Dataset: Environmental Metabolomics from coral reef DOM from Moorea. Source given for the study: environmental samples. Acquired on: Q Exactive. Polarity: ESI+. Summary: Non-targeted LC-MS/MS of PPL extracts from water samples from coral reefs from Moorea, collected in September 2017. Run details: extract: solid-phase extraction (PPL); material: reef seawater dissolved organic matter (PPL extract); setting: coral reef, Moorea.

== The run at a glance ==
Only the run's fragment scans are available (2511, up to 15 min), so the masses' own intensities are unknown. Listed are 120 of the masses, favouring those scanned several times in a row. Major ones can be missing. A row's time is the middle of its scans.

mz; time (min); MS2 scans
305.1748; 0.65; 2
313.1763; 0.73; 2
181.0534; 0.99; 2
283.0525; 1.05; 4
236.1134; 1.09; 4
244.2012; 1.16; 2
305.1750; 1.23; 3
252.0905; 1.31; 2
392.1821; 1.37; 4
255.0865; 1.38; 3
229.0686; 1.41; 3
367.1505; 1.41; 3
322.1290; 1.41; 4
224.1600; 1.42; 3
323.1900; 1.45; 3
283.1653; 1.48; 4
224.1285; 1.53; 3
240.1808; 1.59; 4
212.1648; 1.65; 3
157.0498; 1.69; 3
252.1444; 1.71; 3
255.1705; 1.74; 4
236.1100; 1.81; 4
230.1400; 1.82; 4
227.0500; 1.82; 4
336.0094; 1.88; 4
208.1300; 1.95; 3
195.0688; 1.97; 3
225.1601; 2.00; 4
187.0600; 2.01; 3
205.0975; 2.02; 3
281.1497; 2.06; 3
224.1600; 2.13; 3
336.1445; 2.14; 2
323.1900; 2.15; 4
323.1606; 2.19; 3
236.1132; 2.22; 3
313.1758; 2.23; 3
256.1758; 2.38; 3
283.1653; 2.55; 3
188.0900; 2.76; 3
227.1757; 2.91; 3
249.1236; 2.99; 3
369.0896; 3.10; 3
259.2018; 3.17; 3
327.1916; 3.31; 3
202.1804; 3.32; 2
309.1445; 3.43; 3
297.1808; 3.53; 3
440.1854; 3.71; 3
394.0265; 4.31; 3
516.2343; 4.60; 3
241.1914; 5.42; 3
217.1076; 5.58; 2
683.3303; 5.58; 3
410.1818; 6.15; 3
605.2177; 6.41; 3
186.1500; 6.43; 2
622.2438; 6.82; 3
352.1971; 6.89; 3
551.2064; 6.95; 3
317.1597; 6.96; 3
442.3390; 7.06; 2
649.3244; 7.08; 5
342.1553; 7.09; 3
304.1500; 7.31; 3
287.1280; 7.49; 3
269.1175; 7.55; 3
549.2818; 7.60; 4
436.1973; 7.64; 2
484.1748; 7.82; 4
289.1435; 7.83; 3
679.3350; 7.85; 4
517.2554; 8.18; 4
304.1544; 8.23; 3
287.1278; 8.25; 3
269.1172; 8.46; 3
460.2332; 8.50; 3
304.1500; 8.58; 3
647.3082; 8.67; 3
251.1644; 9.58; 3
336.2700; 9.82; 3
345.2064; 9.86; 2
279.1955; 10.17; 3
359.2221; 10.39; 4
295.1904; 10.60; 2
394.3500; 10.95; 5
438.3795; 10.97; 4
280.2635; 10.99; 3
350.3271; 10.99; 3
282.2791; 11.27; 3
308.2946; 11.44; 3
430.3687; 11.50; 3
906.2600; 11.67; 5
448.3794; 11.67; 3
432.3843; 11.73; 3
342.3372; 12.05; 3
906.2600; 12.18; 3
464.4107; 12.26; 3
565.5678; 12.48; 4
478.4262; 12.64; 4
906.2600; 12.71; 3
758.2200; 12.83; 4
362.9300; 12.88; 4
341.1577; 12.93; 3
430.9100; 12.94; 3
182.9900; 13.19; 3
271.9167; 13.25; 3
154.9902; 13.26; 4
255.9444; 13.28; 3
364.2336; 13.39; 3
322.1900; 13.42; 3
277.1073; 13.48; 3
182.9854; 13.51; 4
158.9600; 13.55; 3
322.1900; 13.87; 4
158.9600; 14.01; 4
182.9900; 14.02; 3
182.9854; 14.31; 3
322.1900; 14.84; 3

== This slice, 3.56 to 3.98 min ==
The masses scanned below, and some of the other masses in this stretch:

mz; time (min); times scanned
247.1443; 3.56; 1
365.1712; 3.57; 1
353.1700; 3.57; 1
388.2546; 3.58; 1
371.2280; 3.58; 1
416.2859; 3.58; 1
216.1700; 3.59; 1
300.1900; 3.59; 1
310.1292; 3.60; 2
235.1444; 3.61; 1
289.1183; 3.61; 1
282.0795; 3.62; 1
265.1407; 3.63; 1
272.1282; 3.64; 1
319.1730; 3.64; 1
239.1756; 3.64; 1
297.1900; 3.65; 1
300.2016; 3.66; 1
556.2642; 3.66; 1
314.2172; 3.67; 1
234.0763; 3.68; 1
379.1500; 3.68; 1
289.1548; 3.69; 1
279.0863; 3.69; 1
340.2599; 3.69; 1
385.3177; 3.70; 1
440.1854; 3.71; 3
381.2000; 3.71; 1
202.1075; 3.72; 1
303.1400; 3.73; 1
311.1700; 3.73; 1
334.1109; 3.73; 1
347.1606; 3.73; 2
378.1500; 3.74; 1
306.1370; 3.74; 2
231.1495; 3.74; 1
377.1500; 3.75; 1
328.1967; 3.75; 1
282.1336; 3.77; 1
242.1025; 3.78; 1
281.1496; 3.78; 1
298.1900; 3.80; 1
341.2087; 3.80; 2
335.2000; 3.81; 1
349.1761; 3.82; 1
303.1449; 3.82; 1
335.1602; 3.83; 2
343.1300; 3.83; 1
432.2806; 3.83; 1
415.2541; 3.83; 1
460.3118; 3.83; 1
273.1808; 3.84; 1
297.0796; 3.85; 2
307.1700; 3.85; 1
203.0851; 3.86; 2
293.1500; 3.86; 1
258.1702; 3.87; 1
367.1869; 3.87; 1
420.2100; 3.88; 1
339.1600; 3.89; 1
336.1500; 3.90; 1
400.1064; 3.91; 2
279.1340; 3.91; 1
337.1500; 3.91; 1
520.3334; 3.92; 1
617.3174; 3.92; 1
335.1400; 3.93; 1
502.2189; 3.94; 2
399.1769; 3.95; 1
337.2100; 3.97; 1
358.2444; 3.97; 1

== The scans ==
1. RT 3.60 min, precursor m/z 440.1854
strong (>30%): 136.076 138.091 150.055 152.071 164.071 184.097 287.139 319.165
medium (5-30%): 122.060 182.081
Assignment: Ion C20H30N3O6S+, likely [M+H]+ of C20H29N3O6S; structure open.
Assigned peaks:
- 122.060 = C7H8NO+
- 136.076 = C8H10NO+
- 138.091 = C8H12NO+
- 150.055 = C8H8NO2+
- 152.071 = C8H10NO2+
- 164.071 = C9H10NO2+
- 182.081 = C9H12NO3+
- 184.097 = C9H14NO3+
- 287.139 = C16H19N2O3+
- 319.165 = C17H23N2O4+

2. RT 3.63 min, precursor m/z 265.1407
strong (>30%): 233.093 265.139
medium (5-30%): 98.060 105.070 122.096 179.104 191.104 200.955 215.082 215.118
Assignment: Fragments with one fitting formula: 122.096 C8H12N+, 98.060 C5H8NO+.

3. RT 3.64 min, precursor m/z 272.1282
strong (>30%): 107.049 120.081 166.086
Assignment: Level 2: C16H17NO3 | [M+H]+ | O=C(O)C(Cc1ccccc1)NCc1ccccc1O.
Assigned peaks:
- 107.049 = C7H7O+ (piece *Cc1ccccc1O)
- 120.081 = C8H10N+ phenylalanine immonium
- 166.086 = C9H12NO2+ (piece *NC(Cc1ccccc1)C(=O)O)

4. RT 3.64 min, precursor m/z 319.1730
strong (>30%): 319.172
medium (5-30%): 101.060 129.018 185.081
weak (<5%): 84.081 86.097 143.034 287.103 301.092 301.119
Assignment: Fragments with one fitting formula: 101.060 C5H9O2+, 86.097 C5H12N+, 84.081 C5H10N+. Often a marker: 86.097 (leucine or isoleucine immonium), 84.081 (lysine or pipecolate immonium); isomers are possible.

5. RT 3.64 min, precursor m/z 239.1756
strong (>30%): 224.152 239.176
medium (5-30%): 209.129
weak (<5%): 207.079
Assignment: Best ion formula, uncertain: C13H23N2O2+.
Assigned peaks:
- 209.129 = C11H17N2O2+ (C2H6 lost)
- 224.152 = C12H20N2O2+•
- 239.176 = C13H23N2O2+ precursor

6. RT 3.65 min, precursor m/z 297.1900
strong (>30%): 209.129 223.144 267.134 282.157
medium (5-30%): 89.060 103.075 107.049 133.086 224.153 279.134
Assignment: Fragments with one fitting formula: 133.086 C6H13O3+, 107.049 C7H7O+, 103.075 C5H11O2+, 89.060 C4H9O2+. Often a marker: 89.060 (polyethylene glycol unit); isomers are possible.

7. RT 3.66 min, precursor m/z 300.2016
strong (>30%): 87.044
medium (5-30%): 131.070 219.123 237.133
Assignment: Tentatively Hexaethylene glycol, OCCOCCOCCOCCOCCOCCO (C12H26O7, [M+NH4]+).
Assigned peaks:
- 87.044 = C4H7O2+
- 131.070 = C6H11O3+
- 219.123 = C10H19O5+
- 237.133 = C10H21O6+
Possible structures for C12H26O7 [M+NH4]+ (probability):
- Hexaethylene glycol, OCCOCCOCCOCCOCCOCCO: 61%
- something else: 39%

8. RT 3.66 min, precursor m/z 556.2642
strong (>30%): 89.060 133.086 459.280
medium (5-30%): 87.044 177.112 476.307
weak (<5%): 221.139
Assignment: Tentatively O=S(=O)(O)OCCOCCOCCOCCOCCOCCOCCOCCOCCOCCO (C20H42O14S, [M+NH4]+). Class: Organic sulfuric acids and derivatives.
Assigned peaks:
- 87.044 = C4H7O2+
- 89.060 = C4H9O2+
- 133.086 = C6H13O3+
- 177.112 = C8H17O4+
- 221.139 = C10H21O5+
- 459.280 = C20H43O11+ (H3NO3S lost)
Possible structures for C20H42O14S [M+NH4]+ (probability):
- O=S(=O)(O)OCCOCCOCCOCCOCCOCCOCCOCCOCCOCCO: 65%
- something else: 35%

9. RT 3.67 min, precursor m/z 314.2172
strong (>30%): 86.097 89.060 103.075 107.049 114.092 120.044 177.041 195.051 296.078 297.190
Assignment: The ion is C13H32NO7+. This scan alone may not settle the call.

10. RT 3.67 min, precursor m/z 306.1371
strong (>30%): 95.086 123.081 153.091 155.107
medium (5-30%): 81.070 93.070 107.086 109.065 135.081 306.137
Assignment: Ion C13H24NO5S+, likely [M+H]+ of C13H23NO5S; structure open.
Assigned peaks:
- 81.070 = C6H9+
- 93.070 = C7H9+
- 95.086 = C7H11+
- 107.086 = C8H11+
- 109.065 = C7H9O+
- 123.081 = C8H11O+
- 135.081 = C9H11O+
- 153.091 = C9H13O2+
- 155.107 = C9H15O2+
- 306.137 = C13H24NO5S+ precursor

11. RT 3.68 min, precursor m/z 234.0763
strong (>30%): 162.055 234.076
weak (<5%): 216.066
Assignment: The ion is C12H12NO4+.
Assigned peaks:
- 162.055 = C9H8NO2+ (C3H4O2 lost)
- 216.066 = C12H10NO3+ (H2O lost)
- 234.076 = C12H12NO4+ precursor

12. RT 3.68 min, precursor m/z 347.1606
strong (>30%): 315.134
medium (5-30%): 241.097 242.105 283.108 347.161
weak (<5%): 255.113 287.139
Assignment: [M+H]+ of C18H22N2O5; a weak lead is COc1cc(-c2nc3c(n2O)C(=O)CC(C)(C)C3)cc(OC)c1OC or something close to it.
Assigned peaks:
- 241.097 = C14H13N2O2+
- 255.113 = C15H15N2O2+ (C3H8O3 lost)
- 283.108 = C16H15N2O3+
- 287.139 = C16H19N2O3+ (C2H4O2 lost)
- 315.134 = C17H19N2O4+ (CH4O lost)
- 347.161 = C18H23N2O5+ precursor

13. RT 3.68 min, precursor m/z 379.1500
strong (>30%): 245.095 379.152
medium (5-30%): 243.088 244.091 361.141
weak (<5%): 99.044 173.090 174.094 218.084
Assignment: The ion is C18H23N2O7+. This scan alone may not settle the call.

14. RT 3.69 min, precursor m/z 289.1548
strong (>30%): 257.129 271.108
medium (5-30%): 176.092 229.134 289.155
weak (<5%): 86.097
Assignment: Tentatively COC(=O)c1ccc(C)cc1C1=NC(C)(C(C)C)C(=O)N1 (C16H20N2O3, [M+H]+).
Assigned peaks:
- 86.097 = C5H12N+
- 229.134 = C14H17N2O+ (C2H4O2 lost)
- 257.129 = C15H17N2O2+ (CH4O lost)
- 289.155 = C16H21N2O3+ precursor
Possible structures for C16H20N2O3 [M+H]+ (probability):
- COC(=O)c1ccc(C)cc1C1=NC(C)(C(C)C)C(=O)N1: 61%
- Imazamethabenz methyl (meta), COC(=O)c1cc(C)ccc1C1=NC(C)(C(C)C)C(=O)N1: 16%
- Rollipyrrole, C=CC1=C(C)C(=O)NC1(C=C1NC(=O)C(CC)=C1C)OC: 6%
- CCC1=C(C)C(=O)NC1=Cc1[nH]c(C)c(C(=O)OC)c1C: 4%
- something else: 13%

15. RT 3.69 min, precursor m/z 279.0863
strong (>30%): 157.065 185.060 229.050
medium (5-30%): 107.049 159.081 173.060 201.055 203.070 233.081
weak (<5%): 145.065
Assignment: The ion is C14H15O6+.
Assigned peaks:
- 107.049 = C7H7O+
- 145.065 = C10H9O+
- 157.065 = C11H9O+
- 159.081 = C11H11O+
- 173.060 = C11H9O2+
- 185.060 = C12H9O2+ (C2H6O4 lost)
- 201.055 = C12H9O3+ (C2H6O3 lost)
- 203.070 = C12H11O3+ (C2H4O3 lost)
- 229.050 = C13H9O4+
- 233.081 = C13H13O4+ (CH2O2 lost)

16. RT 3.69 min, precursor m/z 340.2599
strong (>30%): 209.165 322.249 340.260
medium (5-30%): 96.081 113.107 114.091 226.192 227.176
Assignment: The ion is C18H34N3O3+. Class: Lactams.
Assigned peaks:
- 96.081 = C6H10N+
- 113.107 = C6H13N2+
- 114.091 = C6H12NO+
- 209.165 = C12H21N2O+
- 226.192 = C12H24N3O+
- 227.176 = C12H23N2O2+
- 322.249 = C18H32N3O2+ (H2O lost)
- 340.260 = C18H34N3O3+ precursor

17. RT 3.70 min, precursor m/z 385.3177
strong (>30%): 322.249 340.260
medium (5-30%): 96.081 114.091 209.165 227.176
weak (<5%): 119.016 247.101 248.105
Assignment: Candidate ion formulas, none certain: C20H41N4O3+, score 0.68. The first would be C20H40N4O3 as [M+H]+. Under C20H41N4O3+: fragments: 340.260 C18H34N3O3+, 322.249 C18H32N3O2+, 227.176 C12H23N2O2+, 209.165 C12H21N2O+, 114.091 C6H12NO+, 96.081 C6H10N+. Losses from the precursor: C2H7N to 340.260.

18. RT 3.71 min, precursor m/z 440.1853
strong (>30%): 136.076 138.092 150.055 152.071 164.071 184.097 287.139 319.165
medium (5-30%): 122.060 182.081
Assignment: Ion C20H30N3O6S+, likely [M+H]+ of C20H29N3O6S; structure open.
Assigned peaks:
- 122.060 = C7H8NO+
- 136.076 = C8H10NO+
- 138.092 = C8H12NO+
- 150.055 = C8H8NO2+
- 152.071 = C8H10NO2+
- 164.071 = C9H10NO2+
- 182.081 = C9H12NO3+
- 184.097 = C9H14NO3+
- 287.139 = C16H19N2O3+
- 319.165 = C17H23N2O4+

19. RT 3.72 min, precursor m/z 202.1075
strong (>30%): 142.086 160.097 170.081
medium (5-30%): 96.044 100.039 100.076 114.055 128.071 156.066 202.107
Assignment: The ion is C9H16NO4+.
Assigned peaks:
- 96.044 = C5H6NO+
- 100.039 = C4H6NO2+
- 100.076 = C5H10NO+
- 114.055 = C5H8NO2+ (C4H8O2 lost)
- 128.071 = C6H10NO2+ (C3H6O2 lost)
- 142.086 = C7H12NO2+ (C2H4O2 lost)
- 156.066 = C7H10NO3+ (C2H6O lost)
- 160.097 = C7H14NO3+ (C2H2O lost)
- 170.081 = C8H12NO3+ (CH4O lost)
- 202.107 = C9H16NO4+ precursor

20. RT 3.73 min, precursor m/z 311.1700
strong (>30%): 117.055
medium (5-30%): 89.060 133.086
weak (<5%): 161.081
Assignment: The ion is C13H27O8+. Class: Carboxylic acids and derivatives.
Assigned peaks:
- 89.060 = C4H9O2+
- 117.055 = C5H9O3+
- 133.086 = C6H13O3+
- 161.081 = C7H13O4+

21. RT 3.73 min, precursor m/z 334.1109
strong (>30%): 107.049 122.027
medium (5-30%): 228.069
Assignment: Ion C17H20NO4S+, likely [M+H]+ of C17H19NO4S; structure open. Class: Carboxylic acids and derivatives.
Assigned peaks:
- 107.049 = C7H7O+
- 122.027 = C3H8NO2S+
- 228.069 = C10H14NO3S+

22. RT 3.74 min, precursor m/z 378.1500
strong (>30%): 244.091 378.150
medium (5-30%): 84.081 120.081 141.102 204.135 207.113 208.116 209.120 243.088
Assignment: Best ion formula, uncertain: C17H21N4O6+. The selected precursor is its M+1 isotope peak.

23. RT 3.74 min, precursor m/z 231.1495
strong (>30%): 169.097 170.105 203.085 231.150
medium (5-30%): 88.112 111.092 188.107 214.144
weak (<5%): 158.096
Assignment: Fragments with one fitting formula: 111.092 C6H11N2+.

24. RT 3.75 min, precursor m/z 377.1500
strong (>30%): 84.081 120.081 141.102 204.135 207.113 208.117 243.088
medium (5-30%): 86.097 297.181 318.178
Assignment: Fragments with one fitting formula: 141.102 C7H13N2O+, 120.081 C8H10N+, 86.097 C5H12N+, 84.081 C5H10N+. Often a marker: 120.081 (phenylalanine immonium), 86.097 (leucine or isoleucine immonium), 84.081 (lysine or pipecolate immonium); isomers are possible.

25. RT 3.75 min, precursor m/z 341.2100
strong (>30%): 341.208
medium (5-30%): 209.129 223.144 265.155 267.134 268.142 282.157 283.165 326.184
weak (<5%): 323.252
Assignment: No confident match or formula.

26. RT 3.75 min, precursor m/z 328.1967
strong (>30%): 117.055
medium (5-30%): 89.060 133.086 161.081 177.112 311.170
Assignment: [M+NH4]+ of C13H26O8, probably COC(=O)COCCOCCOCCOCCOCCO.
Assigned peaks:
- 89.060 = C4H9O2+ (piece *CCOCCO)
- 117.055 = C5H9O3+
- 133.086 = C6H13O3+ (piece *CCOCCOCCO)
- 161.081 = C7H13O4+
- 177.112 = C8H17O4+ (piece *CCOCCOCCOCCO)
- 311.170 = C13H27O8+ (NH3 lost)
Possible structures for C13H26O8 [M+NH4]+ (probability):
- COC(=O)COCCOCCOCCOCCOCCO: 72%
- something else: 28%

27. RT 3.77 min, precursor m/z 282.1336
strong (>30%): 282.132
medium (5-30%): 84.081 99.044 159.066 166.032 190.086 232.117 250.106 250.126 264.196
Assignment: Fragments with one fitting formula: 99.044 C5H7O2+, 84.081 C5H10N+. Often a marker: 84.081 (lysine or pipecolate immonium); isomers are possible.

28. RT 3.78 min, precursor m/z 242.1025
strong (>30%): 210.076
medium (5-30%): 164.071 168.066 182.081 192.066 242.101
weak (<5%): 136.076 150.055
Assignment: The ion is C11H16NO5+.
Assigned peaks:
- 136.076 = C8H10NO+
- 150.055 = C8H8NO2+ (C3H8O3 lost)
- 164.071 = C9H10NO2+ (C2H6O3 lost)
- 168.066 = C8H10NO3+ (C3H6O2 lost)
- 182.081 = C9H12NO3+ (C2H4O2 lost)
- 192.066 = C10H10NO3+
- 210.076 = C10H12NO4+ (CH4O lost)
- 242.101 = C11H16NO5+ precursor

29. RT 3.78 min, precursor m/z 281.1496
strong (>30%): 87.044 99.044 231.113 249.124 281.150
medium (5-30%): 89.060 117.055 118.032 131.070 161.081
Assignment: Best ion formula, uncertain: C14H21N2O4+.
Assigned peaks:
- 87.044 = C4H7O2+
- 99.044 = C5H7O2+
- 117.055 = C5H9O3+
- 131.070 = C6H11O3+
- 161.081 = C7H13O4+
- 231.113 = C13H15N2O2+
- 249.124 = C13H17N2O3+ (CH4O lost)
- 281.150 = C14H21N2O4+ precursor

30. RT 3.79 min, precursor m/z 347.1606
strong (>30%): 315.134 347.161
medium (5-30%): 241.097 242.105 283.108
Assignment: [M+H]+ of C18H22N2O5; a weak lead is COc1cc(-c2nc3c(n2O)C(=O)CC(C)(C)C3)cc(OC)c1OC or something close to it.
Assigned peaks:
- 241.097 = C14H13N2O2+
- 283.108 = C16H15N2O3+
- 315.134 = C17H19N2O4+ (CH4O lost)
- 347.161 = C18H23N2O5+ precursor

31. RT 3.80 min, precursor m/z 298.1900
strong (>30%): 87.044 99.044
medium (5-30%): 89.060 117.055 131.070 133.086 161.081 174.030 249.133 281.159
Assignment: Fragments with one fitting formula: 133.086 C6H13O3+, 89.060 C4H9O2+, 87.044 C4H7O2+. Often a marker: 89.060 (polyethylene glycol unit); isomers are possible.

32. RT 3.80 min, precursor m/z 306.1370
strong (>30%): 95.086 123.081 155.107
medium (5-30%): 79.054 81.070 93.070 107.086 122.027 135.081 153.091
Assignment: Best ion formula, uncertain: C13H24NO5S+.
Assigned peaks:
- 79.054 = C6H7+
- 81.070 = C6H9+
- 93.070 = C7H9+
- 95.086 = C7H11+
- 107.086 = C8H11+
- 122.027 = C3H8NO2S+
- 123.081 = C8H11O+
- 135.081 = C9H11O+
- 153.091 = C9H13O2+
- 155.107 = C9H15O2+

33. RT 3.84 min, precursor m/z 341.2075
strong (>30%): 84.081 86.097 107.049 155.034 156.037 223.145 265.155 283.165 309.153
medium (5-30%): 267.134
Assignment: Fragments with one fitting formula: 155.034 C7H7O4+, 107.049 C7H7O+, 86.097 C5H12N+, 84.081 C5H10N+. Often a marker: 86.097 (leucine or isoleucine immonium), 84.081 (lysine or pipecolate immonium); isomers are possible.

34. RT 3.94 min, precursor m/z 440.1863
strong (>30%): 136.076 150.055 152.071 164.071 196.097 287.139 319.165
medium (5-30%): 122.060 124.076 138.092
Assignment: Ion C20H30N3O6S+, likely [M+H]+ of C20H29N3O6S; structure open.
Assigned peaks:
- 122.060 = C7H8NO+
- 124.076 = C7H10NO+
- 136.076 = C8H10NO+
- 138.092 = C8H12NO+
- 150.055 = C8H8NO2+
- 152.071 = C8H10NO2+
- 164.071 = C9H10NO2+
- 196.097 = C10H14NO3+
- 287.139 = C16H19N2O3+
- 319.165 = C17H23N2O4+

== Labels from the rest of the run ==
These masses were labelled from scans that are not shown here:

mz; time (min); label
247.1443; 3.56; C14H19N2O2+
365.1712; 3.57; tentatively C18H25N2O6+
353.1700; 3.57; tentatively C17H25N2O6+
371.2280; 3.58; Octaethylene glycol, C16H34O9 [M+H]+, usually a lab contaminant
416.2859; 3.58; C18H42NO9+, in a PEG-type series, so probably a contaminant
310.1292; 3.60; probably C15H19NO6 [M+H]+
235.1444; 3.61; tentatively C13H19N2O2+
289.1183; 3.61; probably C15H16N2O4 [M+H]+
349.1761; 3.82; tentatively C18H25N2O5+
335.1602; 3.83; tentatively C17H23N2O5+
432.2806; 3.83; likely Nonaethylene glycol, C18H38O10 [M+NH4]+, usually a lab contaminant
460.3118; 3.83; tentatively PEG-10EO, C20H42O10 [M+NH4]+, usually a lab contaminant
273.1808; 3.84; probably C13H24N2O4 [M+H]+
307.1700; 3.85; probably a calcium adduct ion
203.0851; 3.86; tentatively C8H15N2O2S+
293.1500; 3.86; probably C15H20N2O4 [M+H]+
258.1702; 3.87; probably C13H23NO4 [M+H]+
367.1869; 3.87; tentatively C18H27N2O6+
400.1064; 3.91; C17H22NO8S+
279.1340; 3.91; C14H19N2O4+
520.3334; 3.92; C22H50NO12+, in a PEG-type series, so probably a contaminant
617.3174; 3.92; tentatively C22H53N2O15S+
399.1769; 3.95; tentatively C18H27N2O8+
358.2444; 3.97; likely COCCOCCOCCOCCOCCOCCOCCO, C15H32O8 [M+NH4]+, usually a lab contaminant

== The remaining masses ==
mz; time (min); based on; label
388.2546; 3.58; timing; probably [M+NH4]+ of the molecule that gives 371.2280 (Octaethylene glycol), usually a lab contaminant
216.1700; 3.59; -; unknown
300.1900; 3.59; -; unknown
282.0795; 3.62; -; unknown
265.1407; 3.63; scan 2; unknown
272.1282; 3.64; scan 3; putatively O=C(O)C(Cc1ccccc1)NCc1ccccc1O, C16H17NO3 [M+H]+
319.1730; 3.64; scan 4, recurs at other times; unknown (perhaps background, or a peak's tail)
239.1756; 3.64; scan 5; tentatively C13H23N2O2+
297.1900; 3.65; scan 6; unknown
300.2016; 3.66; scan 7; tentatively Hexaethylene glycol, C12H26O7 [M+NH4]+, usually a lab contaminant
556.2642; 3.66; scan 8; tentatively O=S(=O)(O)OCCOCCOCCOCCOCCOCCOCCOCCOCCOCCO, C20H42O14S [M+NH4]+, usually a lab contaminant
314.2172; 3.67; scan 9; probably C13H32NO7+, in a PEG-type series, so probably a contaminant
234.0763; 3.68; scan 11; C12H12NO4+
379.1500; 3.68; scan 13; probably C18H23N2O7+
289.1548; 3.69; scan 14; tentatively COC(=O)c1ccc(C)cc1C1=NC(C)(C(C)C)C(=O)N1, C16H20N2O3 [M+H]+
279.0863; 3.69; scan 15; C14H15O6+
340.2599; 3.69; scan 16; C18H34N3O3+
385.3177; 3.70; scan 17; unknown
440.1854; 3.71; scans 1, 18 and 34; probably C20H29N3O6S [M+H]+
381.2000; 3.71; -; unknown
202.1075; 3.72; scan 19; C9H16NO4+
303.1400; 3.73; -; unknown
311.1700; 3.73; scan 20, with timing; probably [M+H]+ of the molecule that gives 328.1967 (likely COC(=O)COCCOCCOCCOCCOCCO), usually a lab contaminant
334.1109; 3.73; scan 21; probably C17H19NO4S [M+H]+
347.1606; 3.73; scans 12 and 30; tentatively COc1cc(-c2nc3c(n2O)C(=O)CC(C)(C)C3)cc(OC)c1OC or an isomer, C18H22N2O5 [M+H]+
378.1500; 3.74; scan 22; perhaps an isotope peak of C17H21N4O6+
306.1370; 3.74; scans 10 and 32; probably C13H23NO5S [M+H]+
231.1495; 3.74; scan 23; unknown
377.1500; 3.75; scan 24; unknown
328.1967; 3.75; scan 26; likely COC(=O)COCCOCCOCCOCCOCCO, C13H26O8 [M+NH4]+, usually a lab contaminant
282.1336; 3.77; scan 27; unknown
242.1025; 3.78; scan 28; C11H16NO5+
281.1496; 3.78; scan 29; tentatively C14H21N2O4+
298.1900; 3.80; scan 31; unknown
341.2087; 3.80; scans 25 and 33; unknown
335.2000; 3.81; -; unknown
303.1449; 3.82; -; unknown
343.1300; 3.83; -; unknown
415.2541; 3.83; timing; probably [M+H]+ of the molecule that gives 432.2806 (likely Nonaethylene glycol), usually a lab contaminant
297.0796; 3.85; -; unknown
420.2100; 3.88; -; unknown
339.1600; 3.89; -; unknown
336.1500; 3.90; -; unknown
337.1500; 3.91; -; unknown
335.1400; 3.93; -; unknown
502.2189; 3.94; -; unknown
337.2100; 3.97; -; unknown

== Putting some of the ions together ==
- At 3.58 min, 2 masses probably come from one molecule, Octaethylene glycol (C16H34O9), usually a lab contaminant: 371.2280 [M+H]+ and 388.2546 [M+NH4]+.
- At 3.75 min, 2 masses probably come from one molecule, likely COC(=O)COCCOCCOCCOCCOCCO (C13H26O8), usually a lab contaminant: 328.1967 [M+NH4]+ and 311.1700 [M+H]+.
- At 3.83 min, 2 masses probably come from one molecule, likely Nonaethylene glycol (C18H38O10), usually a lab contaminant: 432.2806 [M+NH4]+ and 415.2541 [M+H]+.